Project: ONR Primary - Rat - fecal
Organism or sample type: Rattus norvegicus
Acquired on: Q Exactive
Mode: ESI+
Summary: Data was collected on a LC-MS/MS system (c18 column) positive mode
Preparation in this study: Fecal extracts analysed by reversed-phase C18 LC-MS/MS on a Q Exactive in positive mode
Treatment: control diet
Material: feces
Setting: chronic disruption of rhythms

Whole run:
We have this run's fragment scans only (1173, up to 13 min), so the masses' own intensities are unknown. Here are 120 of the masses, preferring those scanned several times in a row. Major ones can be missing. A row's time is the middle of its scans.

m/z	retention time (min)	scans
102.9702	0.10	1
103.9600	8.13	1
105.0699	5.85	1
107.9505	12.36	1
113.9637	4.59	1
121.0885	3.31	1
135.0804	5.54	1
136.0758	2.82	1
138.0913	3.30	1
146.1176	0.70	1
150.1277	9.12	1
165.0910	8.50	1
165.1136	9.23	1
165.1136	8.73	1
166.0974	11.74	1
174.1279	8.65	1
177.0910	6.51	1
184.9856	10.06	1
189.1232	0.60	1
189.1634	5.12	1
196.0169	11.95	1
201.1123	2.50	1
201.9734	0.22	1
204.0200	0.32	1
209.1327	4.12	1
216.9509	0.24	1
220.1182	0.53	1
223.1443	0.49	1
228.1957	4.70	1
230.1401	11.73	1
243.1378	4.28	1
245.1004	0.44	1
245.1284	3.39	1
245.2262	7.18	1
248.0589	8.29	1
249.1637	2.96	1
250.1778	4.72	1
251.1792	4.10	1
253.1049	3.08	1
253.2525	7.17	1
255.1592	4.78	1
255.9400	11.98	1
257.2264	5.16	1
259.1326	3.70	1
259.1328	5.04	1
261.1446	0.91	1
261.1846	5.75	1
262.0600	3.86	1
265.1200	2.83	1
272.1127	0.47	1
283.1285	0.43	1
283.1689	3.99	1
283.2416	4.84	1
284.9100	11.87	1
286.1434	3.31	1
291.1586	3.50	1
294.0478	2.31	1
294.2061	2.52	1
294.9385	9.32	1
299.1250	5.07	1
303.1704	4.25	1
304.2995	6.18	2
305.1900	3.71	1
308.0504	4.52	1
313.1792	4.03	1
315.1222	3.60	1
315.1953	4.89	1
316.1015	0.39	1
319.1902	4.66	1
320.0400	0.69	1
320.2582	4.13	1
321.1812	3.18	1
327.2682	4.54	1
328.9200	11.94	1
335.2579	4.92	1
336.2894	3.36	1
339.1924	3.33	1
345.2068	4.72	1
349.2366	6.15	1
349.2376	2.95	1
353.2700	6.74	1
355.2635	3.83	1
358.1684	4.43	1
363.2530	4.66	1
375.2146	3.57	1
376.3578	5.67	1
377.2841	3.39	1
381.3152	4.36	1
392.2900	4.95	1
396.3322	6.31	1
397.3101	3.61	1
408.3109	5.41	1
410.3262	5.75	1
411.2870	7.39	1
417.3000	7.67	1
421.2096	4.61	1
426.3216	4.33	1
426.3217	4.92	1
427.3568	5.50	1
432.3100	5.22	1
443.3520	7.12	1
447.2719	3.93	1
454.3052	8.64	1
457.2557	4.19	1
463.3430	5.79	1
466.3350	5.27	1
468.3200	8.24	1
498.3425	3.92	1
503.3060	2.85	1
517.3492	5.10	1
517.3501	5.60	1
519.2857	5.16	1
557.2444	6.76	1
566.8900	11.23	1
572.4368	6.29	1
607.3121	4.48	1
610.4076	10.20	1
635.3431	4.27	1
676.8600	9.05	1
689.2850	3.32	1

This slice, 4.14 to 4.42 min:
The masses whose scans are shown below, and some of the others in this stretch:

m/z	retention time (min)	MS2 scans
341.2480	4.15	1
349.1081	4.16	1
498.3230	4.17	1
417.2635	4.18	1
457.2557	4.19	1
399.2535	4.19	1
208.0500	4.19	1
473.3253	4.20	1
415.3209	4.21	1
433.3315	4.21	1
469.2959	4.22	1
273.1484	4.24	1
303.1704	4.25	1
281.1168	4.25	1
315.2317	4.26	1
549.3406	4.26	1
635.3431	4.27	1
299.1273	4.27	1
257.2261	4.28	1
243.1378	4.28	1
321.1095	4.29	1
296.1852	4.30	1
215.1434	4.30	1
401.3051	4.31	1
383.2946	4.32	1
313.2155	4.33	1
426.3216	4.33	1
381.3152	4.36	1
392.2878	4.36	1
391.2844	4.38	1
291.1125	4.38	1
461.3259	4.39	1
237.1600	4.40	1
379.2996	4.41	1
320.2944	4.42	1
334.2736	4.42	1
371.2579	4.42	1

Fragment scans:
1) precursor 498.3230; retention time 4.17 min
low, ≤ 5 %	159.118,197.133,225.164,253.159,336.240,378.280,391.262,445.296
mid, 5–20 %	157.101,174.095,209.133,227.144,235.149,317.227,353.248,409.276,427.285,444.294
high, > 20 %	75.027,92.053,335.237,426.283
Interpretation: Likely formula C27H47NO5S ([M+H]+, ion C27H48NO5S+). Confidence 0.97. Likely class: Steroids and steroid derivatives.
Annotated peaks:
- 75.027 C3H7S+
- 92.053 C3H10NS+
- 157.101 C12H13+
- 159.118 C12H15+
- 174.095 C8H16NOS+
- 197.133 C15H17+
- 209.133 C16H17+
- 225.164 C17H21+
- 227.144 C16H19O+
- 235.149 C18H19+
- 253.159 C18H21O+
- 317.227 C24H29+
- 335.237 C24H31O+
- 353.248 C24H33O2+
- 409.276 C24H41O3S+ loss of C3H7NO2
- 426.283 C27H40NOS+
- 444.294 C27H42NO2S+ loss of 3 H2O
Candidates for C27H47NO5S [M+H]+, with the chance of each:
- 14% CSCCNC(=O)CCC(C)C1CCC2C3C(O)C(O)C4CC(O)CCC4(C)C3CC(O)C12C (in silico)
- 3% CSCCNC(=O)CCC(C)C1CCC2C3C(O)CC4(O)CC(O)CCC4(C)C3CC(O)C12C (in silico)
- 83% none of these

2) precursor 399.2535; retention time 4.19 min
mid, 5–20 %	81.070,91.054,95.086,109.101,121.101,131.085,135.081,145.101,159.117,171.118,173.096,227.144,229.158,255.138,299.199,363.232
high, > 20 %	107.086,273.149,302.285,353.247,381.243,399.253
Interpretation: Ion formula C25H35O4+; adduct and structure open. Confidence 1.00. Likely class: Prenol lipids.
Annotated peaks:
- 81.070 C6H9+
- 91.054 C7H7+
- 95.086 C7H11+
- 107.086 C8H11+
- 109.101 C8H13+
- 121.101 C9H13+
- 131.085 C10H11+
- 135.081 C9H11O+
- 145.101 C11H13+
- 159.117 C12H15+
- 171.118 C13H15+
- 173.096 C12H13O+
- 227.144 C16H19O+
- 229.158 C16H21O+
- 255.138 C17H19O2+
- 273.149 C17H21O3+
- 353.247 C24H33O2+ loss of CH2O2
- 363.232 C25H31O2+ loss of 2 H2O
- 381.243 C25H33O3+ loss of H2O
- 399.253 C25H35O4+ (precursor)

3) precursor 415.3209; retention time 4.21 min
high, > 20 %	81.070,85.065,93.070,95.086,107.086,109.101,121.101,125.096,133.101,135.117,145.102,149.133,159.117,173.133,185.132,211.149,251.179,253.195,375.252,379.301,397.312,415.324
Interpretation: Level 3: related to the [M+H-H2O]+ ion of cholestan-6-oxo-3,5-diol (LMST01010126), CC(C)CCCC(C)C1CCC2C3CC(=O)C4(O)CC(O)CCC4(C)C3CCC12C, with +O -H2 (+13.9793 Da). That gives C27H43O3+. The scaffold is a hypothesis.
Annotated peaks:
- 81.070 C6H9+
- 85.065 C5H9O+
- 93.070 C7H9+
- 95.086 C7H11+
- 107.086 C8H11+
- 109.101 C8H13+
- 121.101 C9H13+
- 125.096 C8H13O+
- 133.101 C10H13+
- 135.117 C10H15+
- 145.102 C11H13+
- 149.133 C11H17+
- 159.117 C12H15+
- 173.133 C13H17+
- 185.132 C14H17+
- 211.149 C16H19+
- 253.195 C19H25+
- 379.301 C27H39O+ loss of 2 H2O
- 397.312 C27H41O2+ loss of H2O
- 415.324 C27H43O3+ (precursor)

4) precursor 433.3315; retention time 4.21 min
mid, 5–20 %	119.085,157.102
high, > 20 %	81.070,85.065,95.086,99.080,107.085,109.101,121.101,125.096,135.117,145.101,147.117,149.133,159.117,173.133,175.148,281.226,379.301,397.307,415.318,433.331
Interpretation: Ion formula C27H45O4+; adduct and structure open. Confidence 0.99. Likely class: Steroids and steroid derivatives.
Annotated peaks:
- 81.070 C6H9+
- 85.065 C5H9O+
- 95.086 C7H11+
- 99.080 C6H11O+
- 107.085 C8H11+
- 109.101 C8H13+
- 119.085 C9H11+
- 121.101 C9H13+
- 125.096 C8H13O+
- 135.117 C10H15+
- 145.101 C11H13+
- 147.117 C11H15+
- 149.133 C11H17+
- 157.102 C12H13+
- 159.117 C12H15+
- 173.133 C13H17+
- 175.148 C13H19+
- 379.301 C27H39O+ loss of 3 H2O
- 433.331 C27H45O4+ (precursor)

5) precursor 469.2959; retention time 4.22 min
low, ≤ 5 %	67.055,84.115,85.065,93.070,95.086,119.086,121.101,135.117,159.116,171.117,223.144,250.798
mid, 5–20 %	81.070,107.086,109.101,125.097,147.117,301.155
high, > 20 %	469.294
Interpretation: Tentative composition C29H41O5+. This scan alone may not settle the call. Confidence 0.78.
Annotated peaks:
- 67.055 C5H7+
- 81.070 C6H9+
- 85.065 C5H9O+
- 93.070 C7H9+
- 95.086 C7H11+
- 107.086 C8H11+
- 109.101 C8H13+
- 119.086 C9H11+
- 121.101 C9H13+
- 125.097 C8H13O+
- 135.117 C10H15+
- 147.117 C11H15+
- 159.116 C12H15+
- 171.117 C13H15+
- 469.294 C29H41O5+ (precursor)

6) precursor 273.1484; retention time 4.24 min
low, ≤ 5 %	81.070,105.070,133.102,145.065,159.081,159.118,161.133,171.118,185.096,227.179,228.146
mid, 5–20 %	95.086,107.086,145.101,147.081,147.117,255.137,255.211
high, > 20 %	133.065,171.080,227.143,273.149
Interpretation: Ion formula C17H21O3+; adduct and structure open. Confidence 1.00.
Annotated peaks:
- 81.070 C6H9+
- 95.086 C7H11+
- 107.086 C8H11+
- 133.065 C9H9O+
- 145.101 C11H13+
- 147.081 C10H11O+
- 147.117 C11H15+
- 171.080 C12H11O+
- 227.143 C16H19O+ loss of CH2O2
- 255.137 C17H19O2+ loss of H2O
- 273.149 C17H21O3+ (precursor)

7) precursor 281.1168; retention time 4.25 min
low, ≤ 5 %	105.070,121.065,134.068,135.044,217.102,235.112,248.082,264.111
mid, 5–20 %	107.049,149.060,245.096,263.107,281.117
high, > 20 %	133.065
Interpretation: Ion formula C18H17O3+; adduct and structure open. Confidence 0.98.
Annotated peaks:
- 107.049 C7H7O+
- 133.065 C9H9O+
- 149.060 C9H9O2+
- 245.096 C18H13O+ loss of 2 H2O
- 263.107 C18H15O2+ loss of H2O
- 281.117 C18H17O3+ (precursor)

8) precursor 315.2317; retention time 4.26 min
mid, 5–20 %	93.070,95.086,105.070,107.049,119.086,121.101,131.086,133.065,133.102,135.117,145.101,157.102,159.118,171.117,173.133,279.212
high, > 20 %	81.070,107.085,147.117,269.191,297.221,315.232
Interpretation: Ion formula C21H31O2+; adduct and structure open. Confidence 1.00.
Annotated peaks:
- 81.070 C6H9+
- 93.070 C7H9+
- 95.086 C7H11+
- 105.070 C8H9+
- 107.049 C7H7O+
- 107.085 C8H11+
- 119.086 C9H11+
- 121.101 C9H13+
- 131.086 C10H11+
- 133.065 C9H9O+
- 133.102 C10H13+
- 135.117 C10H15+
- 145.101 C11H13+
- 147.117 C11H15+
- 157.102 C12H13+
- 159.118 C12H15+
- 171.117 C13H15+
- 173.133 C13H17+
- 269.191 C19H25O+ loss of C2H6O
- 279.212 C21H27+ loss of 2 H2O
- 297.221 C21H29O+ loss of H2O
- 315.232 C21H31O2+ (precursor)

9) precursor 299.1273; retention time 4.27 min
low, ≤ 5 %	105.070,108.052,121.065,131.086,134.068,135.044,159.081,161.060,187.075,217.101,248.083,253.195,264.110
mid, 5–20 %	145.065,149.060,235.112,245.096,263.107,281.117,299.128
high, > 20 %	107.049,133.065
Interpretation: Neutral formula C18H18O4 ([M+H]+); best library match Enterolactone, SMILES O=C1OCC(Cc2cccc(O)c2)C1Cc1cccc(O)c1. Regioisomers cannot be ruled out by MS2.
Annotated peaks:
- 105.070 C8H9+
- 107.049 C7H7O+ from *Cc1cccc(O)c1
- 121.065 C8H9O+
- 133.065 C9H9O+
- 135.044 C8H7O2+
- 145.065 C10H9O+
- 149.060 C9H9O2+
- 159.081 C11H11O+
- 161.060 C10H9O2+
- 187.075 C12H11O2+
- 217.101 C17H13+
- 235.112 C17H15O+ loss of CH2O2 + H2O
- 245.096 C18H13O+ loss of 3 H2O
- 263.107 C18H15O2+ loss of 2 H2O
- 281.117 C18H17O3+ loss of H2O
- 299.128 C18H19O4+ (precursor)

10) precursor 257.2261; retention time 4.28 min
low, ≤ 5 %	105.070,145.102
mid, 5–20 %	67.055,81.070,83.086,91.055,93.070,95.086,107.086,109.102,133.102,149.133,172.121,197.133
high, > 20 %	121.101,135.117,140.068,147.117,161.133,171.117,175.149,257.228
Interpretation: Ion formula C19H29+; adduct and structure open. Confidence 0.99.
Annotated peaks:
- 67.055 C5H7+
- 81.070 C6H9+
- 83.086 C6H11+
- 91.055 C7H7+
- 93.070 C7H9+
- 95.086 C7H11+
- 105.070 C8H9+
- 107.086 C8H11+
- 109.102 C8H13+
- 121.101 C9H13+
- 133.102 C10H13+
- 135.117 C10H15+
- 145.102 C11H13+
- 147.117 C11H15+
- 149.133 C11H17+
- 161.133 C12H17+ loss of C7H12
- 171.117 C13H15+ loss of C6H14
- 175.149 C13H19+ loss of C6H10
- 257.228 C19H29+ (precursor)
Candidates, with the chance of each:
- 15% Androstenol, CC12C=CCC1C1CCC3CC(O)CCC3(C)C1CC2 as [M+H-H2O]+
- 9% Androstane-3,17-diol, CC12CCC3C(CCC4CC(O)CCC43C)C1CCC2O as [M+H-2H2O]+
- 4% CC12CCCCC1=CCC1C2CCC2(C)C(O)CCC12 as [M+H-H2O]+
- 4% CC12CCCC1C1=CC=C3CCCCC3(C)C1CC2 as [M+H]+
- 68% none of these

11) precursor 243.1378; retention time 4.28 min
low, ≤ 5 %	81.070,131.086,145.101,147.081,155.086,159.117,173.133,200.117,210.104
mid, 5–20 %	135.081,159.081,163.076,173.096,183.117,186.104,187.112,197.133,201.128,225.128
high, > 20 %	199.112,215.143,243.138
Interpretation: Ion formula C16H19O2+; adduct and structure open. Confidence 1.00.
Annotated peaks:
- 81.070 C6H9+
- 131.086 C10H11+
- 135.081 C9H11O+
- 145.101 C11H13+ loss of C5H6O2
- 147.081 C10H11O+ loss of C6H8O
- 155.086 C12H11+ loss of C4H8O2
- 159.081 C11H11O+ loss of C5H8O
- 159.117 C12H15+ loss of C4H4O2
- 163.076 C10H11O2+ loss of C6H8
- 173.096 C12H13O+ loss of C4H6O
- 173.133 C13H17+ loss of C3H2O2
- 183.117 C14H15+ loss of C2H4O2
- 186.104 C13H14O+•
- 187.112 C13H15O+ loss of C3H4O
- 197.133 C15H17+ loss of CH2O2
- 199.112 C14H15O+ loss of C2H4O
- 201.128 C14H17O+ loss of C2H2O
- 215.143 C15H19O+ loss of CO
- 225.128 C16H17O+ loss of H2O
- 243.138 C16H19O2+ (precursor)

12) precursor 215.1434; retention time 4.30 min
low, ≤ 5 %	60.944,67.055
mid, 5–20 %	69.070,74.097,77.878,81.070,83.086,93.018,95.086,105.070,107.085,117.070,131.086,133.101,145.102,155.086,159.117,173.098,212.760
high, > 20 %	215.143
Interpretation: Ion formula C15H19O+; adduct and structure open. Confidence 0.97.
Annotated peaks:
- 67.055 C5H7+
- 69.070 C5H9+
- 81.070 C6H9+
- 83.086 C6H11+
- 95.086 C7H11+
- 105.070 C8H9+
- 107.085 C8H11+
- 117.070 C9H9+ loss of C6H10O
- 131.086 C10H11+ loss of C5H8O
- 133.101 C10H13+ loss of C5H6O
- 145.102 C11H13+ loss of C4H6O
- 155.086 C12H11+ loss of C3H8O
- 159.117 C12H15+ loss of C3H4O
- 215.143 C15H19O+ (precursor)

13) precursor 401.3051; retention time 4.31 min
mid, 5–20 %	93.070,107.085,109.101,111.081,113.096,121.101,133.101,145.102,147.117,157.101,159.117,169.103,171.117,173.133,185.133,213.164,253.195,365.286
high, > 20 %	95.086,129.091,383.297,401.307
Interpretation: Ion formula C26H41O3+; adduct and structure open. Confidence 1.00. Likely class: Steroids and steroid derivatives.
Annotated peaks:
- 93.070 C7H9+
- 95.086 C7H11+
- 107.085 C8H11+
- 109.101 C8H13+
- 111.081 C7H11O+
- 113.096 C7H13O+
- 121.101 C9H13+
- 129.091 C7H13O2+
- 133.101 C10H13+
- 145.102 C11H13+
- 147.117 C11H15+
- 157.101 C12H13+
- 159.117 C12H15+
- 171.117 C13H15+
- 173.133 C13H17+
- 185.133 C14H17+
- 213.164 C16H21+
- 253.195 C19H25+
- 365.286 C26H37O+ loss of 2 H2O
- 401.307 C26H41O3+ (precursor)

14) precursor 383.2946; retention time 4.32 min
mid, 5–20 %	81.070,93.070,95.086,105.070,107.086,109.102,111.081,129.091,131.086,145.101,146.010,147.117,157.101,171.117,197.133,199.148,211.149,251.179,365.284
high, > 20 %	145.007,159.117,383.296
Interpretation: Tentative composition C26H39O2+. Confidence 0.70. Likely class: Steroids and steroid derivatives.
Annotated peaks:
- 81.070 C6H9+
- 93.070 C7H9+
- 95.086 C7H11+
- 105.070 C8H9+
- 107.086 C8H11+
- 109.102 C8H13+
- 111.081 C7H11O+
- 129.091 C7H13O2+
- 131.086 C10H11+
- 145.101 C11H13+
- 147.117 C11H15+
- 157.101 C12H13+
- 159.117 C12H15+
- 171.117 C13H15+
- 197.133 C15H17+
- 199.148 C15H19+
- 211.149 C16H19+
- 251.179 C19H23+
- 365.284 C26H37O+ loss of H2O
- 383.296 C26H39O2+ (precursor)

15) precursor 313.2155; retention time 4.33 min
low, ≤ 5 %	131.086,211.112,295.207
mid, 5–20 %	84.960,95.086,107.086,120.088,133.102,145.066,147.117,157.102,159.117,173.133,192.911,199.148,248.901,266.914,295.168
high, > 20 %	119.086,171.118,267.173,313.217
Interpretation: Ion formula C21H29O2+; adduct and structure open. Confidence 0.91.
Annotated peaks:
- 95.086 C7H11+
- 107.086 C8H11+
- 119.086 C9H11+
- 131.086 C10H11+
- 133.102 C10H13+
- 145.066 C10H9O+
- 147.117 C11H15+
- 157.102 C12H13+
- 159.117 C12H15+
- 171.118 C13H15+
- 173.133 C13H17+
- 199.148 C15H19+
- 211.112 C15H15O+
- 295.207 C21H27O+ loss of H2O
- 313.217 C21H29O2+ (precursor)
Candidates for C21H30O3 [M+H-H2O]+, with the chance of each:
- 15% Bezisterim, C#CC1(O)CCC2C3C(O)C=C4CC(O)CCC4(C)C3CCC21C
- 6% 6beta-hydroxyprogesterone, CC(=O)C1CCC2C3CC(O)C4=CC(=O)CCC4(C)C3CCC12C
- 79% none of these

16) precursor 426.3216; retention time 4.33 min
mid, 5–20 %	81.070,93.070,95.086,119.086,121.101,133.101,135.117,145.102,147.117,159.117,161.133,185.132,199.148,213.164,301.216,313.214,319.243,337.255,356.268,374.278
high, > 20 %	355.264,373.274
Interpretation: Likely Muricholic acid, CC(CCC(=O)O)C1CCC2C3C(O)C(O)C4CC(O)CCC4(C)C3CCC12C (C24H40O5, [M+NH4]+). Confidence 0.72. Likely class: Steroids and steroid derivatives.
Annotated peaks:
- 81.070 C6H9+
- 93.070 C7H9+
- 95.086 C7H11+
- 119.086 C9H11+
- 121.101 C9H13+
- 133.101 C10H13+
- 135.117 C10H15+
- 145.102 C11H13+
- 147.117 C11H15+
- 159.117 C12H15+
- 161.133 C12H17+
- 185.132 C14H17+
- 199.148 C15H19+
- 213.164 C16H21+
- 355.264 C24H35O2+
- 373.274 C24H37O3+ loss of 2 H2O + NH3
Candidates for C24H40O5 [M+NH4]+, with the chance of each:
- 72% Muricholic acid, CC(CCC(=O)O)C1CCC2C3C(O)C(O)C4CC(O)CCC4(C)C3CCC12C
- 5% CC(CCC(=O)O)C1CCC2C3C(O)CC4CC(O)CCC4(C)C3C(O)CC12C
- 23% none of these

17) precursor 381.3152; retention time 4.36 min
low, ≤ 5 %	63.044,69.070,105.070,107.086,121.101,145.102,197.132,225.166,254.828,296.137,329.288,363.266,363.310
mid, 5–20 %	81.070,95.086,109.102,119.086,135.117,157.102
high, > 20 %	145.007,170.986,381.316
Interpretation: Ion formula C27H41O+; adduct and structure open. This scan alone may not settle the call. Some main peaks are unassigned, so the spectrum may be mixed.

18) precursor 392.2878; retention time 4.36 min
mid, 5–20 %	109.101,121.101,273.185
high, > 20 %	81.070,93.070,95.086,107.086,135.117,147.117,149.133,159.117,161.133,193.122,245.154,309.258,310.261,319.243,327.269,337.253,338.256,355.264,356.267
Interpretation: Likely 12-Ketolithocholic acid, CC(CCC(=O)O)C1CCC2C3CCC4CC(O)CCC4(C)C3CC(=O)C12C or a close isomer (C24H38O4, [M+H]+). Confidence 0.78. Likely class: Steroids and steroid derivatives. What was isolated is the M+1 isotope of that ion.

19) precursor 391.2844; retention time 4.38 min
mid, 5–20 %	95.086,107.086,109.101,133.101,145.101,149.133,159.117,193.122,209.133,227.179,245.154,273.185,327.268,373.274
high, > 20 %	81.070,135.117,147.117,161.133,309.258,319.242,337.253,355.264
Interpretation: Likely formula C24H38O4 ([M+H]+, ion C24H39O4+). Confidence 0.89.
Annotated peaks:
- 81.070 C6H9+
- 95.086 C7H11+
- 107.086 C8H11+
- 109.101 C8H13+
- 133.101 C10H13+
- 135.117 C10H15+
- 145.101 C11H13+
- 147.117 C11H15+
- 149.133 C11H17+
- 159.117 C12H15+
- 161.133 C12H17+
- 193.122 C12H17O2+
- 209.133 C16H17+
- 227.179 C17H23+
- 245.154 C16H21O2+
- 273.185 C18H25O2+
- 309.258 C23H33+
- 319.242 C24H31+
- 327.268 C23H35O+ loss of CH2O2 + H2O
- 337.253 C24H33O+ loss of 3 H2O
- 355.264 C24H35O2+ loss of 2 H2O
- 373.274 C24H37O3+ loss of H2O

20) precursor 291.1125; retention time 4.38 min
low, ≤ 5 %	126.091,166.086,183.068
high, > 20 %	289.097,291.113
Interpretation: Tentative composition C18H15N2O2+. This scan alone may not settle the call.

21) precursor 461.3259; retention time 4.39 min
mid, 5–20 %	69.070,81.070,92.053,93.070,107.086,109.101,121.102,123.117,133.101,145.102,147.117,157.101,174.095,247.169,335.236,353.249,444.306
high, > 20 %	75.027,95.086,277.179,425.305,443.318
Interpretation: Ion formula C28H45O5+; adduct and structure open. Confidence 0.94.
Annotated peaks:
- 69.070 C5H9+
- 81.070 C6H9+
- 93.070 C7H9+
- 95.086 C7H11+
- 107.086 C8H11+
- 109.101 C8H13+
- 121.102 C9H13+
- 123.117 C9H15+
- 133.101 C10H13+
- 145.102 C11H13+
- 147.117 C11H15+
- 157.101 C12H13+
- 247.169 C16H23O2+
- 277.179 C17H25O3+
- 425.305 C28H41O3+ loss of 2 H2O
- 443.318 C28H43O4+ loss of H2O

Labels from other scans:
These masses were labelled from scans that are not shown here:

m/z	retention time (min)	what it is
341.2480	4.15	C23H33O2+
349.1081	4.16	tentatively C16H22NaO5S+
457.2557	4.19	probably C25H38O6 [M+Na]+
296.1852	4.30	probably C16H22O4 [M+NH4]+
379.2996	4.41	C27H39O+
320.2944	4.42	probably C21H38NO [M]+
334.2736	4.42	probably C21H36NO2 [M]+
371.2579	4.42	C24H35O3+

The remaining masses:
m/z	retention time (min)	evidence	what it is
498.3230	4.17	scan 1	probably C27H47NO5S [M+H]+
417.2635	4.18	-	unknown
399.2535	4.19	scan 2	C25H35O4+
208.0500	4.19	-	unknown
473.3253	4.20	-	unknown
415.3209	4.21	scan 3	C27H43O3+
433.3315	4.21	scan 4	C27H45O4+
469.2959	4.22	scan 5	tentatively C29H41O5+
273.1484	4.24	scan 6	C17H21O3+
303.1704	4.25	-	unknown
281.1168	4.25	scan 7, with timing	probably [M+H-H2O]+ of the molecule that gives 299.1273 (putatively Enterolactone)
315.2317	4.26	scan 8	C21H31O2+
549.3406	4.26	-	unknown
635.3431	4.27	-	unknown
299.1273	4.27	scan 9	putatively Enterolactone, C18H18O4 [M+H]+
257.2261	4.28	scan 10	C19H29+
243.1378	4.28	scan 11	C16H19O2+
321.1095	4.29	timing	probably [M+Na]+ of the molecule that gives 299.1273 (putatively Enterolactone)
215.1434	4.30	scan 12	C15H19O+
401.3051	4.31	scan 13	C26H41O3+
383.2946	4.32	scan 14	tentatively C26H39O2+
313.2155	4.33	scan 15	C21H29O2+
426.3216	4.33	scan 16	likely Muricholic acid, C24H40O5 [M+NH4]+
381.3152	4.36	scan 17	probably C27H41O+ (the spectrum may be mixed)
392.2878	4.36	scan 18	perhaps an isotope peak of C24H39O4+
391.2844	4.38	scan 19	probably C24H38O4 [M+H]+
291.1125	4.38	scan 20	tentatively C18H15N2O2+
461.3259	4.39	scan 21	C28H45O5+
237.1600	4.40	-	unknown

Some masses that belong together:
- At 4.27 min, 3 masses probably come from one molecule, putatively Enterolactone (C18H18O4): 299.1273 [M+H]+, 321.1095 [M+Na]+ and 281.1168 [M+H-H2O]+.